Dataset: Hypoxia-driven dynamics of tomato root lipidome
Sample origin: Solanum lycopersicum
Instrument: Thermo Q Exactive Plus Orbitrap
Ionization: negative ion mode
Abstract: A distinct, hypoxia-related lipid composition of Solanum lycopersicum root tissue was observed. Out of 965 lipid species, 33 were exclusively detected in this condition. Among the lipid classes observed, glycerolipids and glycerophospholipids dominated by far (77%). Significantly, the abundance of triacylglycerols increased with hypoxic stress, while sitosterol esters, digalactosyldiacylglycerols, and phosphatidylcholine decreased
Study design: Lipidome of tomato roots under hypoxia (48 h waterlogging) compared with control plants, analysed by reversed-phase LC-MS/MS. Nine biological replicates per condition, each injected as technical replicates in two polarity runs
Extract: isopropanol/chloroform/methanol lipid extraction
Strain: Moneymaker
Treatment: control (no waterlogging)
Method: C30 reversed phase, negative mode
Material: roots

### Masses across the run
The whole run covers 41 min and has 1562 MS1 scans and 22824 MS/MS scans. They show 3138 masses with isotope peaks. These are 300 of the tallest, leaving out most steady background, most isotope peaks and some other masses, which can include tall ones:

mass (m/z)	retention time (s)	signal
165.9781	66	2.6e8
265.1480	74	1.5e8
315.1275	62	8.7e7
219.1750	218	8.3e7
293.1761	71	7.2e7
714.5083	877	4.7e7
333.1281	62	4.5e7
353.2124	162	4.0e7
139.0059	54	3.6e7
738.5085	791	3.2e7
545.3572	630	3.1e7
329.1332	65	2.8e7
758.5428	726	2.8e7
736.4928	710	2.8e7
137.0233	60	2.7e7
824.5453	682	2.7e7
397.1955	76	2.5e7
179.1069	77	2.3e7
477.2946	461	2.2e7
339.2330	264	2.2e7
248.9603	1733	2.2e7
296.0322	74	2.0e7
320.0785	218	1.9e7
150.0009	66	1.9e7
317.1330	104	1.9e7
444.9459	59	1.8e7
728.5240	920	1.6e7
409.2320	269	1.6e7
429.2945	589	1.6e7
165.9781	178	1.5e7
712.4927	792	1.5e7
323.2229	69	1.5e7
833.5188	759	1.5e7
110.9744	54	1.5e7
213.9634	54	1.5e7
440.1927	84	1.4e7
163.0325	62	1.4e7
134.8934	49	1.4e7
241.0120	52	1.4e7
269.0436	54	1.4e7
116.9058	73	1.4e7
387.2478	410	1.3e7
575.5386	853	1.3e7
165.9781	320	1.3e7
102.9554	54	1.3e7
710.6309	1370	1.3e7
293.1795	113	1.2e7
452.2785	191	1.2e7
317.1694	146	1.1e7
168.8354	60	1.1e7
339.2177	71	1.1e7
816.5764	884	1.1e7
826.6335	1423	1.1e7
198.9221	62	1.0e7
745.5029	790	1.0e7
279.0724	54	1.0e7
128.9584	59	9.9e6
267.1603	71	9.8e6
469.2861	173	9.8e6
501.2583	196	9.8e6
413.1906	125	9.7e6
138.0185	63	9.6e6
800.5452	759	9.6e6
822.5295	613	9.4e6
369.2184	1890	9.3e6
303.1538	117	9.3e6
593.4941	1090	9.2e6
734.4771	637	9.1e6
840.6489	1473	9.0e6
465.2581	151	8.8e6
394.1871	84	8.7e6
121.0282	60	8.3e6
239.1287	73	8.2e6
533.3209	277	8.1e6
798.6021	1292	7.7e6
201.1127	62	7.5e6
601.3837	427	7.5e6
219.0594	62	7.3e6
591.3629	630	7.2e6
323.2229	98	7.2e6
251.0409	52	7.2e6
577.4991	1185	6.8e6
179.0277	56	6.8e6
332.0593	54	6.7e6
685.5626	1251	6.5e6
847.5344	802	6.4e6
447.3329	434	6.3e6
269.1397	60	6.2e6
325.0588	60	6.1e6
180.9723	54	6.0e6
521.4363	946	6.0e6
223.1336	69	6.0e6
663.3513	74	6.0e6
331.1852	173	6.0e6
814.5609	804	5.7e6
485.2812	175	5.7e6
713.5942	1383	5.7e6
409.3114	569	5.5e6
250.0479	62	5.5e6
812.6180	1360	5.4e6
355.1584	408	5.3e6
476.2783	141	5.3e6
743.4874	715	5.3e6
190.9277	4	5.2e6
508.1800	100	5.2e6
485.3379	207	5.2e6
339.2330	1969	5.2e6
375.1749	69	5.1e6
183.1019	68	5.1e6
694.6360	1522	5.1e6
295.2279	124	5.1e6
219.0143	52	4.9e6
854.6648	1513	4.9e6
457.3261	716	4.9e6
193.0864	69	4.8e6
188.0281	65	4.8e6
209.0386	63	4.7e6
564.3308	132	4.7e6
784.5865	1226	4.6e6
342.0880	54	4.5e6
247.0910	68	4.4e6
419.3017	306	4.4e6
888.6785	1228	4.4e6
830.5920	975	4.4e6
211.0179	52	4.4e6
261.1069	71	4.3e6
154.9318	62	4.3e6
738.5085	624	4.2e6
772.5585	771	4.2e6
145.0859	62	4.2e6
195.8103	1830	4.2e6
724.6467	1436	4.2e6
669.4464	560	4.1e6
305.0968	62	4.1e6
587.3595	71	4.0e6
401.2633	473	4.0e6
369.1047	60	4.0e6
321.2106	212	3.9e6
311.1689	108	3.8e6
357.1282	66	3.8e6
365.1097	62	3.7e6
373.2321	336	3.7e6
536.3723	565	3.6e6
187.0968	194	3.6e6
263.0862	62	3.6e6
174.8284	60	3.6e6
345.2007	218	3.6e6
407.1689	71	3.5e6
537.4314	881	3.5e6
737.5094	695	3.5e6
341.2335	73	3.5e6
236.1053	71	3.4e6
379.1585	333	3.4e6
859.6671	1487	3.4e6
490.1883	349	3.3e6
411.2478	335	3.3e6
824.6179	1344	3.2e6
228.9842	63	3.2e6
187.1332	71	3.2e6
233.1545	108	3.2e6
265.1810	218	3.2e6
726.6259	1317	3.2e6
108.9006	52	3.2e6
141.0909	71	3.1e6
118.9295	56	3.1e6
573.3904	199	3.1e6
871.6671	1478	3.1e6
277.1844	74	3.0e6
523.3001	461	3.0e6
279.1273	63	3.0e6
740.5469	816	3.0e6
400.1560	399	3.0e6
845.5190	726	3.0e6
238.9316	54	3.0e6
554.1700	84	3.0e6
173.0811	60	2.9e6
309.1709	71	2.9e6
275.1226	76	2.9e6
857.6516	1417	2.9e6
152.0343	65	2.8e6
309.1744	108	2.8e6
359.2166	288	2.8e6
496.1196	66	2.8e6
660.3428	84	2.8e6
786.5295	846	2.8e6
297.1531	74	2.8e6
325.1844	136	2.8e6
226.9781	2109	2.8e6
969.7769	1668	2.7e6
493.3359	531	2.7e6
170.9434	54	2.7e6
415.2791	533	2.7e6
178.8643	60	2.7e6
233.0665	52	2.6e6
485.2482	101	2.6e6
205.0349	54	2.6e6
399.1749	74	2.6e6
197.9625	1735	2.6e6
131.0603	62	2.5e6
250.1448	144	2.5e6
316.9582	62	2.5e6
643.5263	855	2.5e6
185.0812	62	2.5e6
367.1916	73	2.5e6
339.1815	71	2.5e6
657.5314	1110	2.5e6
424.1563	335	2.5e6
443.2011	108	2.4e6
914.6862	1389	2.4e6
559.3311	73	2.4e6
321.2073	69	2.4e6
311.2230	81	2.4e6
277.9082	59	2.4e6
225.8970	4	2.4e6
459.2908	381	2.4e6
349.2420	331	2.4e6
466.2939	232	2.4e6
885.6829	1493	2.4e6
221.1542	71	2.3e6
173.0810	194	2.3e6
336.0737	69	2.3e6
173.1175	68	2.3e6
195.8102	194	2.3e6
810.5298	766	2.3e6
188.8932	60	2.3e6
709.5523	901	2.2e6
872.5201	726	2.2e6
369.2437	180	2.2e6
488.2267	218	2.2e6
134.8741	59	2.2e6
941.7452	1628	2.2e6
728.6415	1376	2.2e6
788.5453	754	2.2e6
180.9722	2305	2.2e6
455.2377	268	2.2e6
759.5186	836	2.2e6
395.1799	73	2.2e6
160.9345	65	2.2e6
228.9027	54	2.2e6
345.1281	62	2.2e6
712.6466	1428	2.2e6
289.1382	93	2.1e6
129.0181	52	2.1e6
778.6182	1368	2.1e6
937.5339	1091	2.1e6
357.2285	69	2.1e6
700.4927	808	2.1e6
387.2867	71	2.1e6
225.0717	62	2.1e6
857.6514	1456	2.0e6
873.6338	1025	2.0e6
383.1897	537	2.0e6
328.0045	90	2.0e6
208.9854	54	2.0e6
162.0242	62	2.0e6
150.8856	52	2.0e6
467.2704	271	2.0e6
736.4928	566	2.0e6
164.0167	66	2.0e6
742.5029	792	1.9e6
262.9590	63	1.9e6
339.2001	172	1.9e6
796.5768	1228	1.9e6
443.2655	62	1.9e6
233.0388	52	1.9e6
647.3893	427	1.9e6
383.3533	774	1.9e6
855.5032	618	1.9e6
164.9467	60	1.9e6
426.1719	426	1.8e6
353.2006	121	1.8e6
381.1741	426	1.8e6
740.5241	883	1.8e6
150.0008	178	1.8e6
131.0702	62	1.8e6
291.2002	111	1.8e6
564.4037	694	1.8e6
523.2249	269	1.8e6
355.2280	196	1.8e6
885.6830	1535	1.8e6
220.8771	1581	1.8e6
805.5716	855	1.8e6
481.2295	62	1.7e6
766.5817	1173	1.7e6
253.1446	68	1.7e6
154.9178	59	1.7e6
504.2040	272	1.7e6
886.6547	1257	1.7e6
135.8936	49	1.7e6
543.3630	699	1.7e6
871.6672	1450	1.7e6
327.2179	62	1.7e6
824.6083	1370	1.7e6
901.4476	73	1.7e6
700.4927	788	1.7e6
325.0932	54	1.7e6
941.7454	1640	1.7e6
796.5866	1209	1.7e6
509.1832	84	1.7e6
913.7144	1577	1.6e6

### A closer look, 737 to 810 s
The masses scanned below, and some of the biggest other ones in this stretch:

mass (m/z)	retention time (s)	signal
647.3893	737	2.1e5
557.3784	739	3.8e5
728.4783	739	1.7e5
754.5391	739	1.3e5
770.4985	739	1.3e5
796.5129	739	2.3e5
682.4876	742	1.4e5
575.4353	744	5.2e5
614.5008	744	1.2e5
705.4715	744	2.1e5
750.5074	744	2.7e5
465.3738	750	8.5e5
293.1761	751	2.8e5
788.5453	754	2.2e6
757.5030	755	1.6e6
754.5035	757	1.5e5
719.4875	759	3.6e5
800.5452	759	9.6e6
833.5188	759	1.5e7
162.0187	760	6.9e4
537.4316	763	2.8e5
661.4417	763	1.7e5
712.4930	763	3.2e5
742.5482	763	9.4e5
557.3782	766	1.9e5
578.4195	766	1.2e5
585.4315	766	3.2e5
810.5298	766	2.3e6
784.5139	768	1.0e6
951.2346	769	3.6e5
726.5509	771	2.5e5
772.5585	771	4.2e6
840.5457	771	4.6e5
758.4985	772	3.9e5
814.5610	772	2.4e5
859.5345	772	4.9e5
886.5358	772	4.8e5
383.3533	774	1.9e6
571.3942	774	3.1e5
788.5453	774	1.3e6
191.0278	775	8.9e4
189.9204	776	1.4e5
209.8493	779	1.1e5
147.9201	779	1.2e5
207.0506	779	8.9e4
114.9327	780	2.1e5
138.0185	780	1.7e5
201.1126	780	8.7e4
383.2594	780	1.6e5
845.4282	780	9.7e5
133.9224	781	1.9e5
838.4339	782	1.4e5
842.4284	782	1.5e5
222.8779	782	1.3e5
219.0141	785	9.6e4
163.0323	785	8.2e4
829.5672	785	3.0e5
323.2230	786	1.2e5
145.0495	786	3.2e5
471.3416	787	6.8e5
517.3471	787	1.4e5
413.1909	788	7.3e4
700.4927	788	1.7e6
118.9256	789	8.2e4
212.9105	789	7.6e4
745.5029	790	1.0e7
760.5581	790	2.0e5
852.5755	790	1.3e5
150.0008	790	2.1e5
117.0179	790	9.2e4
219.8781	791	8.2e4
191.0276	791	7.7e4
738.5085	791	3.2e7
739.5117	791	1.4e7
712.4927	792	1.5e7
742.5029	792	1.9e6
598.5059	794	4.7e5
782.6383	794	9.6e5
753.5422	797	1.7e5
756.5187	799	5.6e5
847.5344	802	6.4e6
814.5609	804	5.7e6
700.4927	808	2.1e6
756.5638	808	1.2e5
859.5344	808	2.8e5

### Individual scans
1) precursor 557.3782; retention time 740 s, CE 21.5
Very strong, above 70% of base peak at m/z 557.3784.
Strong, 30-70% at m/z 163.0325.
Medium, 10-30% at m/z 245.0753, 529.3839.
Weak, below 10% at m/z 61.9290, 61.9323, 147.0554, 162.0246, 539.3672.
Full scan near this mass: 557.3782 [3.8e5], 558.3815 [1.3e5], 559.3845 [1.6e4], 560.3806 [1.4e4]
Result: Losses from the precursor: H2O to 539.3672, CO to 529.3839. No formula scored well. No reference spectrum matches.

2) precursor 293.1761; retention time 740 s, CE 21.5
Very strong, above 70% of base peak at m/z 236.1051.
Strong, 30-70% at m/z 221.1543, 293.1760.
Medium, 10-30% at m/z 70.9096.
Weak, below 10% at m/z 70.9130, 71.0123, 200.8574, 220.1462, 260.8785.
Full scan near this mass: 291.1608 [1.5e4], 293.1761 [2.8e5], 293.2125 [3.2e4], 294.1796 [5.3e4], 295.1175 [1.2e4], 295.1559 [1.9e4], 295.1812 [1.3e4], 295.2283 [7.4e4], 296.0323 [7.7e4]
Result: Ion formula C17H25O4-; adduct and structure open. This scan alone may not settle the call. Estimated probability 0.94.
Peak assignments:
- 221.1543: C14H21O2- (C3H4O2 lost)
- 236.1051: C13H16O4-•
- 293.1760: precursor

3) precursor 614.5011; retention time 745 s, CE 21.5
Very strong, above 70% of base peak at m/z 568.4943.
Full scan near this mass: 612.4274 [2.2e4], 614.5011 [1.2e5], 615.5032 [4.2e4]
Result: Tentative composition C35H68NO7-. Estimated probability 0.74.
Peak assignments:
- 568.4943: C34H66NO5- (CH2O2 lost)

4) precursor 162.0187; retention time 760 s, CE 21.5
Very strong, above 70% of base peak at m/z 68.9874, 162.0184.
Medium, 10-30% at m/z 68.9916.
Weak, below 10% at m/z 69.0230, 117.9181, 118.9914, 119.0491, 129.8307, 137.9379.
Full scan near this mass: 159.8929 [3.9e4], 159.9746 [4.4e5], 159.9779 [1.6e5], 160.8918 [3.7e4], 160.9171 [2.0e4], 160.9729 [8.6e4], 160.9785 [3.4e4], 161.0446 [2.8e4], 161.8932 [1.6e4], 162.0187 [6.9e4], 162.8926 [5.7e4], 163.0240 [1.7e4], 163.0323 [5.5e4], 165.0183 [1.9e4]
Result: Likely inorganic or metal-containing ion. Estimated probability 0.80.

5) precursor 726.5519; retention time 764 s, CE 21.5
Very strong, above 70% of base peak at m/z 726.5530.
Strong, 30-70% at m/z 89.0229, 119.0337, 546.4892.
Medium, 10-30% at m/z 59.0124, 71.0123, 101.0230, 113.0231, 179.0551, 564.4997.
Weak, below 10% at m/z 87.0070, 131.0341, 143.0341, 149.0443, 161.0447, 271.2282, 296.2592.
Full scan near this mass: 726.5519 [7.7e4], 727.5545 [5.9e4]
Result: Tentative composition C41H76NO9-.

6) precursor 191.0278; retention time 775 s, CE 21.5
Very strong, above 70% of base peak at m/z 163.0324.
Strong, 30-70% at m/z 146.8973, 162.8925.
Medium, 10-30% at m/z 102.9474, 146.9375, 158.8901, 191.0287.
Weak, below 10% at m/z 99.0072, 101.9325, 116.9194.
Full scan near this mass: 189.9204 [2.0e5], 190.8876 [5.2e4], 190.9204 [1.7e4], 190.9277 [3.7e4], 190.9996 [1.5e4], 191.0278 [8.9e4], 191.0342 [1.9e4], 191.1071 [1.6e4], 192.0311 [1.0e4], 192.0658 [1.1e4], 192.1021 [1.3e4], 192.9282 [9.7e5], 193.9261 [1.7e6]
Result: Likely inorganic or metal-containing ion. Estimated probability 0.80. The spectrum may be mixed.

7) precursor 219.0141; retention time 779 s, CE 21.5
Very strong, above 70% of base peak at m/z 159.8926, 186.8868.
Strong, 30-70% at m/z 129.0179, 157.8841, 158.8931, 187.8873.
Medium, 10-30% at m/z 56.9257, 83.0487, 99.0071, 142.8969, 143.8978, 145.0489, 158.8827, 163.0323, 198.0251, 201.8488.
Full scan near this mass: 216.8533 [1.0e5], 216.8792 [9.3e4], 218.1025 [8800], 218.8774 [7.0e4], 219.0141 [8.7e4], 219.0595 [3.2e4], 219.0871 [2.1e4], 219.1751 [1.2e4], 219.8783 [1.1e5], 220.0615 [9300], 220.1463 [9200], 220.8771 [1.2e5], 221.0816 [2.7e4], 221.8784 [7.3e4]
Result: Likely inorganic or metal-containing ion. Estimated probability 0.80. The spectrum may be mixed.

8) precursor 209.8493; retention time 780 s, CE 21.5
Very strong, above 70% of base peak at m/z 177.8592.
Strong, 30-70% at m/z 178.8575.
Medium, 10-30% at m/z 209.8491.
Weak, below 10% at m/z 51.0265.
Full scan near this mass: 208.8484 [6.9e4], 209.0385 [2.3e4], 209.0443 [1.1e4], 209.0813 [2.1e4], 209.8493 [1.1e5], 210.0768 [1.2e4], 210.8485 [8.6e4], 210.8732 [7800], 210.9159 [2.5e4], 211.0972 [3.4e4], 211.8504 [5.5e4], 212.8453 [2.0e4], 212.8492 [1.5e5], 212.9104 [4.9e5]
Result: Likely inorganic or metal-containing ion. This scan alone may not settle the call. Estimated probability 0.78.

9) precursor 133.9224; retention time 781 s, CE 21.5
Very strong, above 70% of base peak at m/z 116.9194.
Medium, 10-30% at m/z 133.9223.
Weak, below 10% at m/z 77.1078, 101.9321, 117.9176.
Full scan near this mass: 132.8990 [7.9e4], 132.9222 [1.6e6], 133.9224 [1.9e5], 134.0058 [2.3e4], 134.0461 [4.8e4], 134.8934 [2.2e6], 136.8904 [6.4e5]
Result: Likely inorganic or metal-containing ion. Estimated probability 0.80.

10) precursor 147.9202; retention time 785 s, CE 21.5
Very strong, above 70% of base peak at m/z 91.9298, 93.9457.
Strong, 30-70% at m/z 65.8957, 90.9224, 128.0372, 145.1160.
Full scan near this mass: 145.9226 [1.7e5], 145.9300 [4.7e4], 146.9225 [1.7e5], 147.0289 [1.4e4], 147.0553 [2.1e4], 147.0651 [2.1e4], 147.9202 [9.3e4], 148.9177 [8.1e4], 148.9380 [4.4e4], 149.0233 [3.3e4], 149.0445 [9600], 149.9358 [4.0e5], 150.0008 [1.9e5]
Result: Likely inorganic or metal-containing ion. This scan alone may not settle the call. Estimated probability 0.78.

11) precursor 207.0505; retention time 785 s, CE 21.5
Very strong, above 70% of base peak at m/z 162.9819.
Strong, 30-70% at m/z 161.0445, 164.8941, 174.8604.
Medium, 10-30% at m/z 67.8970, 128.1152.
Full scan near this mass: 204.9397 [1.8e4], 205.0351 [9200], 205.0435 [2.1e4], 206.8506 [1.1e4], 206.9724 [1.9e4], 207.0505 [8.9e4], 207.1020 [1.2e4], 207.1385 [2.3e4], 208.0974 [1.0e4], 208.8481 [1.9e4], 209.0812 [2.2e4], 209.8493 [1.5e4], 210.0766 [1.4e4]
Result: Likely inorganic or metal-containing ion. Estimated probability 0.80.

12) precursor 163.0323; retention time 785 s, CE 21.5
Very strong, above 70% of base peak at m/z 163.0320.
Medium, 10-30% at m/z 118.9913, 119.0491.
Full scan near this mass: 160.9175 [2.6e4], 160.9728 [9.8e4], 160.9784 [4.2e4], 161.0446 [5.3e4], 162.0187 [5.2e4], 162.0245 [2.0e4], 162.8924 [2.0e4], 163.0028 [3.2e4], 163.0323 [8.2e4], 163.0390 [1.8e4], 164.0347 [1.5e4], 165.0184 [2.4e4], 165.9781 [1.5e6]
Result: Ion formula C9H8OP-; adduct and structure open. Possibly formed in the source.

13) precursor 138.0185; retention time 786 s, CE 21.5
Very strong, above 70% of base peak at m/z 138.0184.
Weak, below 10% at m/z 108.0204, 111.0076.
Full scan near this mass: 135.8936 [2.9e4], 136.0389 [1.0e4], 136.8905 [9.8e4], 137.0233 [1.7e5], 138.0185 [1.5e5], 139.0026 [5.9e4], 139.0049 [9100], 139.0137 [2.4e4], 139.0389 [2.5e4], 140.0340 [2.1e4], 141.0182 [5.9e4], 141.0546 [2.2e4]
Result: Likely inorganic or metal-containing ion. This scan alone may not settle the call. Estimated probability 0.78.

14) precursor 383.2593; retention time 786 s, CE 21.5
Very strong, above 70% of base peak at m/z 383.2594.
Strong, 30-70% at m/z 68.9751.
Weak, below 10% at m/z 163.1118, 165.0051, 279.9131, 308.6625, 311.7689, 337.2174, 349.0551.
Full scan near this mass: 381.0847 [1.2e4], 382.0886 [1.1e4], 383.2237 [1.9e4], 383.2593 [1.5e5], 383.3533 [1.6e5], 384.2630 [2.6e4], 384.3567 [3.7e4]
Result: Tentative composition C25H35O3-. This scan alone may not settle the call. The spectrum may be mixed.

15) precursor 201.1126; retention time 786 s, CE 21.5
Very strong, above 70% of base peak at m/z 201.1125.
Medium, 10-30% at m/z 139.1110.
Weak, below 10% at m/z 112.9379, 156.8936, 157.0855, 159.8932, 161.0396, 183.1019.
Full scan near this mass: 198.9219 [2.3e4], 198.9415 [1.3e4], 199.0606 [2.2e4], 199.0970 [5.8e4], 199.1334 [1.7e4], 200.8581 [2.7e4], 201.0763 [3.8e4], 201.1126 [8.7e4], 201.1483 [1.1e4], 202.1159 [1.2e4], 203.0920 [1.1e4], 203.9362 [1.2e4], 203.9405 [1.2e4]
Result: Likely formula C10H18O4 ([M-H]-, ion C10H17O4-).

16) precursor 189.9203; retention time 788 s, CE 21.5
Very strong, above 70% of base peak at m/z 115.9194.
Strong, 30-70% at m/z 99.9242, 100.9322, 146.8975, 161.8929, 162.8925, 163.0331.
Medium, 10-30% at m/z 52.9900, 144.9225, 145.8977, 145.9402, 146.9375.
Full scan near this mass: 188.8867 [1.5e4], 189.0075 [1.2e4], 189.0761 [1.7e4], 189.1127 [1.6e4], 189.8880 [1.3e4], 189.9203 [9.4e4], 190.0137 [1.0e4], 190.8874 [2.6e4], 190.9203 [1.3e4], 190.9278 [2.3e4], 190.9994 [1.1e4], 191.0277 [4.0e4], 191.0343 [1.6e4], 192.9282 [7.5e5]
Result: Likely inorganic or metal-containing ion. Estimated probability 0.80.

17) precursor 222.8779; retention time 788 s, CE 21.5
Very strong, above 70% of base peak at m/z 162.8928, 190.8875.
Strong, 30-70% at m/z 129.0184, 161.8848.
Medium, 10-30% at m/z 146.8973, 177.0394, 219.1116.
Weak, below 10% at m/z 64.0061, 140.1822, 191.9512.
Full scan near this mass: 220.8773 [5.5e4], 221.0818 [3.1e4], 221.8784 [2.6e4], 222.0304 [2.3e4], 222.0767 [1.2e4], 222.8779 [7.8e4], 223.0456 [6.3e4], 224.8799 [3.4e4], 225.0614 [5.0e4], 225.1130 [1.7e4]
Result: Likely inorganic or metal-containing ion. Estimated probability 0.80.

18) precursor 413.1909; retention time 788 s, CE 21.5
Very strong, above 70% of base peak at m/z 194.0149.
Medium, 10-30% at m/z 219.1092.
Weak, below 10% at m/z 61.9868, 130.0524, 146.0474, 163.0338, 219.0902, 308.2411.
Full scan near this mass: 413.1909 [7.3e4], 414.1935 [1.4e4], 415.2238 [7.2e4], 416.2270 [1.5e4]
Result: Likely formula C23H30N2O3S ([M-H]-, ion C23H29N2O3S-). Estimated probability 0.70.
Peak assignments:
- 163.0338: C8H7N2S-
- 194.0149: C8H6N2O2S-•
- 219.1092: C13H17NS-•
Candidates for C23H30N2O3S [M-H]-, with the chance of each:
- Cc1ccc2nc(S(=O)(=O)Cc3cc(C(C)(C)C)c(O)c(C(C)(C)C)c3)[nH]c2c1 (in silico), p=0.15
- other, p=0.85

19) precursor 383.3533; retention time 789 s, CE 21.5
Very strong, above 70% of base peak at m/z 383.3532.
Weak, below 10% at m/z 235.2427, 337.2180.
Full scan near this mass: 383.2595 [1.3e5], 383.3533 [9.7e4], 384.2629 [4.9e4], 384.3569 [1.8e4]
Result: Ion formula C24H47O3-; adduct and structure open. This scan alone may not settle the call. The spectrum may be mixed.

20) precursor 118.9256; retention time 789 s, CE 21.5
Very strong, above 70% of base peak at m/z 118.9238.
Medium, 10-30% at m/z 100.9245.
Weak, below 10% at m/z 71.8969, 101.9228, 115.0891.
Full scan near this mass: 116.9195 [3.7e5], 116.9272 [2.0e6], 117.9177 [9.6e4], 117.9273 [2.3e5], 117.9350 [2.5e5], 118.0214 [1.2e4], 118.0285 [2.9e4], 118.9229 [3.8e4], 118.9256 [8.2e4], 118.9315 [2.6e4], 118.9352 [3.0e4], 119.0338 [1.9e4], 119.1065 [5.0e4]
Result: Likely inorganic or metal-containing ion. Estimated probability 0.65. The spectrum may be mixed.

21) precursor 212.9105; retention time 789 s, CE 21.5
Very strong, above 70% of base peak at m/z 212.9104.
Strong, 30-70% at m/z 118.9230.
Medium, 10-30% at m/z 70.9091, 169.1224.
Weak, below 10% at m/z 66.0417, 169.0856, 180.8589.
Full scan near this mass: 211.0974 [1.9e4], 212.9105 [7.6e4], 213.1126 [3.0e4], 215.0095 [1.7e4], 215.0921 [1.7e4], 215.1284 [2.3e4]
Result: Likely inorganic or metal-containing ion. This scan alone may not settle the call. Estimated probability 0.78.

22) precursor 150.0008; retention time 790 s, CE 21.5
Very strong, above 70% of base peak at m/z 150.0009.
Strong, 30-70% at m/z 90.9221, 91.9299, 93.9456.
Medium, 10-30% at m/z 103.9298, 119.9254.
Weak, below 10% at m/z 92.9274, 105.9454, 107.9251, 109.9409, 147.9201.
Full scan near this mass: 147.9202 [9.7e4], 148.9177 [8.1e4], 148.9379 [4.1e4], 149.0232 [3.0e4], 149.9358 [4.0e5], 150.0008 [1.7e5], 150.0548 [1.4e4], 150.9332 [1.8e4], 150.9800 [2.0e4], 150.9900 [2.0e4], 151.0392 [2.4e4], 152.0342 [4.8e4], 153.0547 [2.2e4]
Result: Likely inorganic or metal-containing ion. Estimated probability 0.80. The spectrum may be mixed.

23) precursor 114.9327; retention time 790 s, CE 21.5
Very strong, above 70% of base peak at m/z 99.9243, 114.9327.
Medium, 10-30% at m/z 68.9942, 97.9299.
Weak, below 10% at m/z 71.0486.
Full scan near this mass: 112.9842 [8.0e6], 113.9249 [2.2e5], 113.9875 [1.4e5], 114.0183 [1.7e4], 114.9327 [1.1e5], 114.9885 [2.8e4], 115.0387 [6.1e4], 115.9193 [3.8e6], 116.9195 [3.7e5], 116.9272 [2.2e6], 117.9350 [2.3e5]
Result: Likely inorganic or metal-containing ion. This scan alone may not settle the call. Estimated probability 0.78.

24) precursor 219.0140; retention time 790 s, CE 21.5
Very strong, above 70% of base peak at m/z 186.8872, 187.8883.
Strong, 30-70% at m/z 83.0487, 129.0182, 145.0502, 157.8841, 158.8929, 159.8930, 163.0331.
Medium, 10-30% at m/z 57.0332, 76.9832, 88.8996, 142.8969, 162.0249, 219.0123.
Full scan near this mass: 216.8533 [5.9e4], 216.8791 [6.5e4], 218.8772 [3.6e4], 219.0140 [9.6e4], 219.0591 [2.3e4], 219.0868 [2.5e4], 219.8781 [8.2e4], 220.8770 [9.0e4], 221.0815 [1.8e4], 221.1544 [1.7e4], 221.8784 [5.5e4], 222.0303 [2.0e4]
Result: Likely inorganic or metal-containing ion. Estimated probability 0.80.

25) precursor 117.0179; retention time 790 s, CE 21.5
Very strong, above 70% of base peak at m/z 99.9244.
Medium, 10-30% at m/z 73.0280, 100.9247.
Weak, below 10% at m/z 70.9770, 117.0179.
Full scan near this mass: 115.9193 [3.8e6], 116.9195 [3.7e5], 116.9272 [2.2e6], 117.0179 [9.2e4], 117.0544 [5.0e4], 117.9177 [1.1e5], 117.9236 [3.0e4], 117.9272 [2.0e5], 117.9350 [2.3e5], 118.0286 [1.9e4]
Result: Likely inorganic or metal-containing ion. Estimated probability 0.80. The spectrum may be mixed.

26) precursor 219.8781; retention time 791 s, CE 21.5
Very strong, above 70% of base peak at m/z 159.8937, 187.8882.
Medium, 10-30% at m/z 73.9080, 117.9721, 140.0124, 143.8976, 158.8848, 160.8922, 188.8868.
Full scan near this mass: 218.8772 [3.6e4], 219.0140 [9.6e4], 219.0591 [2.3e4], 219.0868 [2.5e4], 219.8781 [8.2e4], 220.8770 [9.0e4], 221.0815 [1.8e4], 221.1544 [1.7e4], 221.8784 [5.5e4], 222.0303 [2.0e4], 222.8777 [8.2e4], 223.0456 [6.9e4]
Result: Likely inorganic or metal-containing ion. Estimated probability 0.80.

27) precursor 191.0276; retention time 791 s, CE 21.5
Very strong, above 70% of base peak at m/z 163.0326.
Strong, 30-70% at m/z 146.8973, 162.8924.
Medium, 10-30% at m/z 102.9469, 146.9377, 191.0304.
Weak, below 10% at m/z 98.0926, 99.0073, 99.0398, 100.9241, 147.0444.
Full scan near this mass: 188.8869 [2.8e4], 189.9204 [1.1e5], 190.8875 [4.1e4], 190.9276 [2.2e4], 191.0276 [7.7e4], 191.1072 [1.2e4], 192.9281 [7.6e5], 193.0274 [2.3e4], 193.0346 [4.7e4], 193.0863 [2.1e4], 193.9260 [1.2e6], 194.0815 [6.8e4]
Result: Likely inorganic or metal-containing ion. Estimated probability 0.80.

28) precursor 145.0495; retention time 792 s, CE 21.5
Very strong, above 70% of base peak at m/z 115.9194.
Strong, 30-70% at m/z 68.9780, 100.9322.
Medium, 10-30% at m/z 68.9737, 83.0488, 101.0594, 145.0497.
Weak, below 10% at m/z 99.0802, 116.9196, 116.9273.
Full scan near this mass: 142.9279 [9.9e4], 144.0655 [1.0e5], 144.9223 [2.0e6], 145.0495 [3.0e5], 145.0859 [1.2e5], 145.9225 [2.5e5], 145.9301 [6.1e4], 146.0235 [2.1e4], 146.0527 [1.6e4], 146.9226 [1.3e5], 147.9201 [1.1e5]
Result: Likely inorganic or metal-containing ion. Estimated probability 0.80. The spectrum may be mixed.

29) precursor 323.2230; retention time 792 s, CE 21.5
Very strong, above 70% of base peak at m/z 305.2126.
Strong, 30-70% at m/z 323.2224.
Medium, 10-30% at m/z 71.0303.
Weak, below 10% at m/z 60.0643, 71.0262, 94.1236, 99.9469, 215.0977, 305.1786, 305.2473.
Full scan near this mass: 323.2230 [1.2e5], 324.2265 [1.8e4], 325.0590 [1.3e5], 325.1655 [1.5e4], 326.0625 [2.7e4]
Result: Likely formula C19H32O4 ([M-H]-, ion C19H31O4-). This scan alone may not settle the call. Estimated probability 0.82.
Peak assignments:
- 305.2126: C19H29O3- (H2O lost)
- 323.2224: precursor

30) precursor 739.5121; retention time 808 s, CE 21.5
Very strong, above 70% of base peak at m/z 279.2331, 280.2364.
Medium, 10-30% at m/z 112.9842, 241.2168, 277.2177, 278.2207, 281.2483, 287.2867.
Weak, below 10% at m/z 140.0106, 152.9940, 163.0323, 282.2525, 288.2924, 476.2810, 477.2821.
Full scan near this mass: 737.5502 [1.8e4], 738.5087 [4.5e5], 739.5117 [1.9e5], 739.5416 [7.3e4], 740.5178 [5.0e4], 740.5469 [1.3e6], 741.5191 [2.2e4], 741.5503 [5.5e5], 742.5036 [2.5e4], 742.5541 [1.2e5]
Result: Lipid PE 36:4 (C41H74NO8P, [M-H]-); chains and positions are not fixed. The selected precursor is its M+1 isotope peak. Estimated probability 0.92.

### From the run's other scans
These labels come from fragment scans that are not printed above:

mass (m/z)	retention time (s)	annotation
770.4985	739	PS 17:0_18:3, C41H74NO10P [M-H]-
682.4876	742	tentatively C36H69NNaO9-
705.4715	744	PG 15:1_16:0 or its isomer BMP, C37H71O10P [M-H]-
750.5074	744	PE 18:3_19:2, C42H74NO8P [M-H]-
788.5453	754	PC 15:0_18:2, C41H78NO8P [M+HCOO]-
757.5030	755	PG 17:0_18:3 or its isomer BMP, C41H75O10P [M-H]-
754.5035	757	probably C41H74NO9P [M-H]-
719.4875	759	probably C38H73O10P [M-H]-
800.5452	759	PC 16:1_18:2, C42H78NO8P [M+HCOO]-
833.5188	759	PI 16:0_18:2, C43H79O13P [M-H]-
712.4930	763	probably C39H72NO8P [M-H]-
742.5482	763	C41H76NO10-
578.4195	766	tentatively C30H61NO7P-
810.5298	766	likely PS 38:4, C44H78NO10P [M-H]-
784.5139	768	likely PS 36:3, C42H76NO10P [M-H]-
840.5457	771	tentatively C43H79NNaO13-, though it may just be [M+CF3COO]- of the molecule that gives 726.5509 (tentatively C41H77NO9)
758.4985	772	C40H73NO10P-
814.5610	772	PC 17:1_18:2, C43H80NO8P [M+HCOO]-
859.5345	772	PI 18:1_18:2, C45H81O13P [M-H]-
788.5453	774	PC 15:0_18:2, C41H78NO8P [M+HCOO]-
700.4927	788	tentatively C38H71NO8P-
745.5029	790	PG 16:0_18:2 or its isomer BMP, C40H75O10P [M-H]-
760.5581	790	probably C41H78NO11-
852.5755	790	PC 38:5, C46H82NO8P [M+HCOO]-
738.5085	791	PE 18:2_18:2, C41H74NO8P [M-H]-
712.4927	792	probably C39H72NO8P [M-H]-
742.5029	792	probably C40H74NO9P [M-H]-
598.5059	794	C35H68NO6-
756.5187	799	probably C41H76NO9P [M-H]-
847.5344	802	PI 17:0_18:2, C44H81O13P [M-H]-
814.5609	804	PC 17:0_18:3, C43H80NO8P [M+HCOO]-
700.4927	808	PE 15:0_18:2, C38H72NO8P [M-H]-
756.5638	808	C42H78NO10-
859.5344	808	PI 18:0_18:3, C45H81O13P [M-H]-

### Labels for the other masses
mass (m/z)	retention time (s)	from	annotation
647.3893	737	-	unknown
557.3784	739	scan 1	unknown
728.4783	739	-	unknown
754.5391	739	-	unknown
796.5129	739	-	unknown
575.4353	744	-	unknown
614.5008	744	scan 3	tentatively C35H68NO7-
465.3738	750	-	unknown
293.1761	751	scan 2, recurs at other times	probably C17H25O4- (perhaps background, or a peak's tail)
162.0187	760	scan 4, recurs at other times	probably an inorganic or metal-containing ion (perhaps background, or a peak's tail)
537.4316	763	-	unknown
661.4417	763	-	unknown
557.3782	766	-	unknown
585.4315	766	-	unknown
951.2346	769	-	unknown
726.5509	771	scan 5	tentatively C41H76NO9-, which with 772.5585 fits [M-H]- of C41H77NO9
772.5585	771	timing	probably [M+HCOO]- of the molecule that gives 726.5509 (tentatively C41H77NO9)
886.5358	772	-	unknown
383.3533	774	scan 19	probably C24H47O3- (the spectrum may be mixed)
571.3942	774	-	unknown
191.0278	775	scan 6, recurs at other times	probably an inorganic or metal-containing ion (perhaps background, or a peak's tail)
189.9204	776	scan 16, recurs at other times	probably an inorganic or metal-containing ion (perhaps background, or a peak's tail)
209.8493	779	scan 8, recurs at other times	probably an inorganic or metal-containing ion (perhaps background, or a peak's tail)
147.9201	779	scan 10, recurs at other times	probably an inorganic or metal-containing ion (perhaps background, or a peak's tail)
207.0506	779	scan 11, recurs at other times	probably an inorganic or metal-containing ion (perhaps background, or a peak's tail)
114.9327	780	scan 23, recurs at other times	probably an inorganic or metal-containing ion (perhaps background, or a peak's tail)
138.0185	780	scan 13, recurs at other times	probably an inorganic or metal-containing ion (perhaps background, or a peak's tail)
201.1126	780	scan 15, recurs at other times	probably C10H18O4 [M-H]- (perhaps background, or a peak's tail)
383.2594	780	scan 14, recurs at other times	tentatively C25H35O3- (the spectrum may be mixed) (perhaps background, or a peak's tail)
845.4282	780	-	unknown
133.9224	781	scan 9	probably an inorganic or metal-containing ion
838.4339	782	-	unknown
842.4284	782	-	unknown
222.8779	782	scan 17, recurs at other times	probably an inorganic or metal-containing ion (perhaps background, or a peak's tail)
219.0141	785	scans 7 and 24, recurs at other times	probably an inorganic or metal-containing ion (perhaps background, or a peak's tail)
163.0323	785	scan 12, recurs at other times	probably C9H8OP- (perhaps background, or a peak's tail)
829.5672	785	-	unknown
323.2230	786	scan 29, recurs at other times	probably C19H32O4 [M-H]- (perhaps background, or a peak's tail)
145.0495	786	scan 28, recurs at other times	probably an inorganic or metal-containing ion (perhaps background, or a peak's tail)
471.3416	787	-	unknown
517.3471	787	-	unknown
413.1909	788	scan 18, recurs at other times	probably C23H30N2O3S [M-H]- (perhaps background, or a peak's tail)
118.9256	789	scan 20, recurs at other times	probably an inorganic or metal-containing ion (perhaps background, or a peak's tail)
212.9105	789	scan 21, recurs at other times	probably an inorganic or metal-containing ion (perhaps background, or a peak's tail)
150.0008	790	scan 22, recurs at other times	probably an inorganic or metal-containing ion (perhaps background, or a peak's tail)
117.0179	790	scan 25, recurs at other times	probably an inorganic or metal-containing ion (perhaps background, or a peak's tail)
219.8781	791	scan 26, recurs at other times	probably an inorganic or metal-containing ion (perhaps background, or a peak's tail)
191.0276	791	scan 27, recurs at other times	probably an inorganic or metal-containing ion (perhaps background, or a peak's tail)
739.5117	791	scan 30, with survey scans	probably an isotope peak of 738.5085
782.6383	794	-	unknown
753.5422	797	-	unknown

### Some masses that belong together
- At 771 s, 2 masses probably come from one molecule, C41H77NO9: 726.5509 [M-H]- and 772.5585 [M+HCOO]-.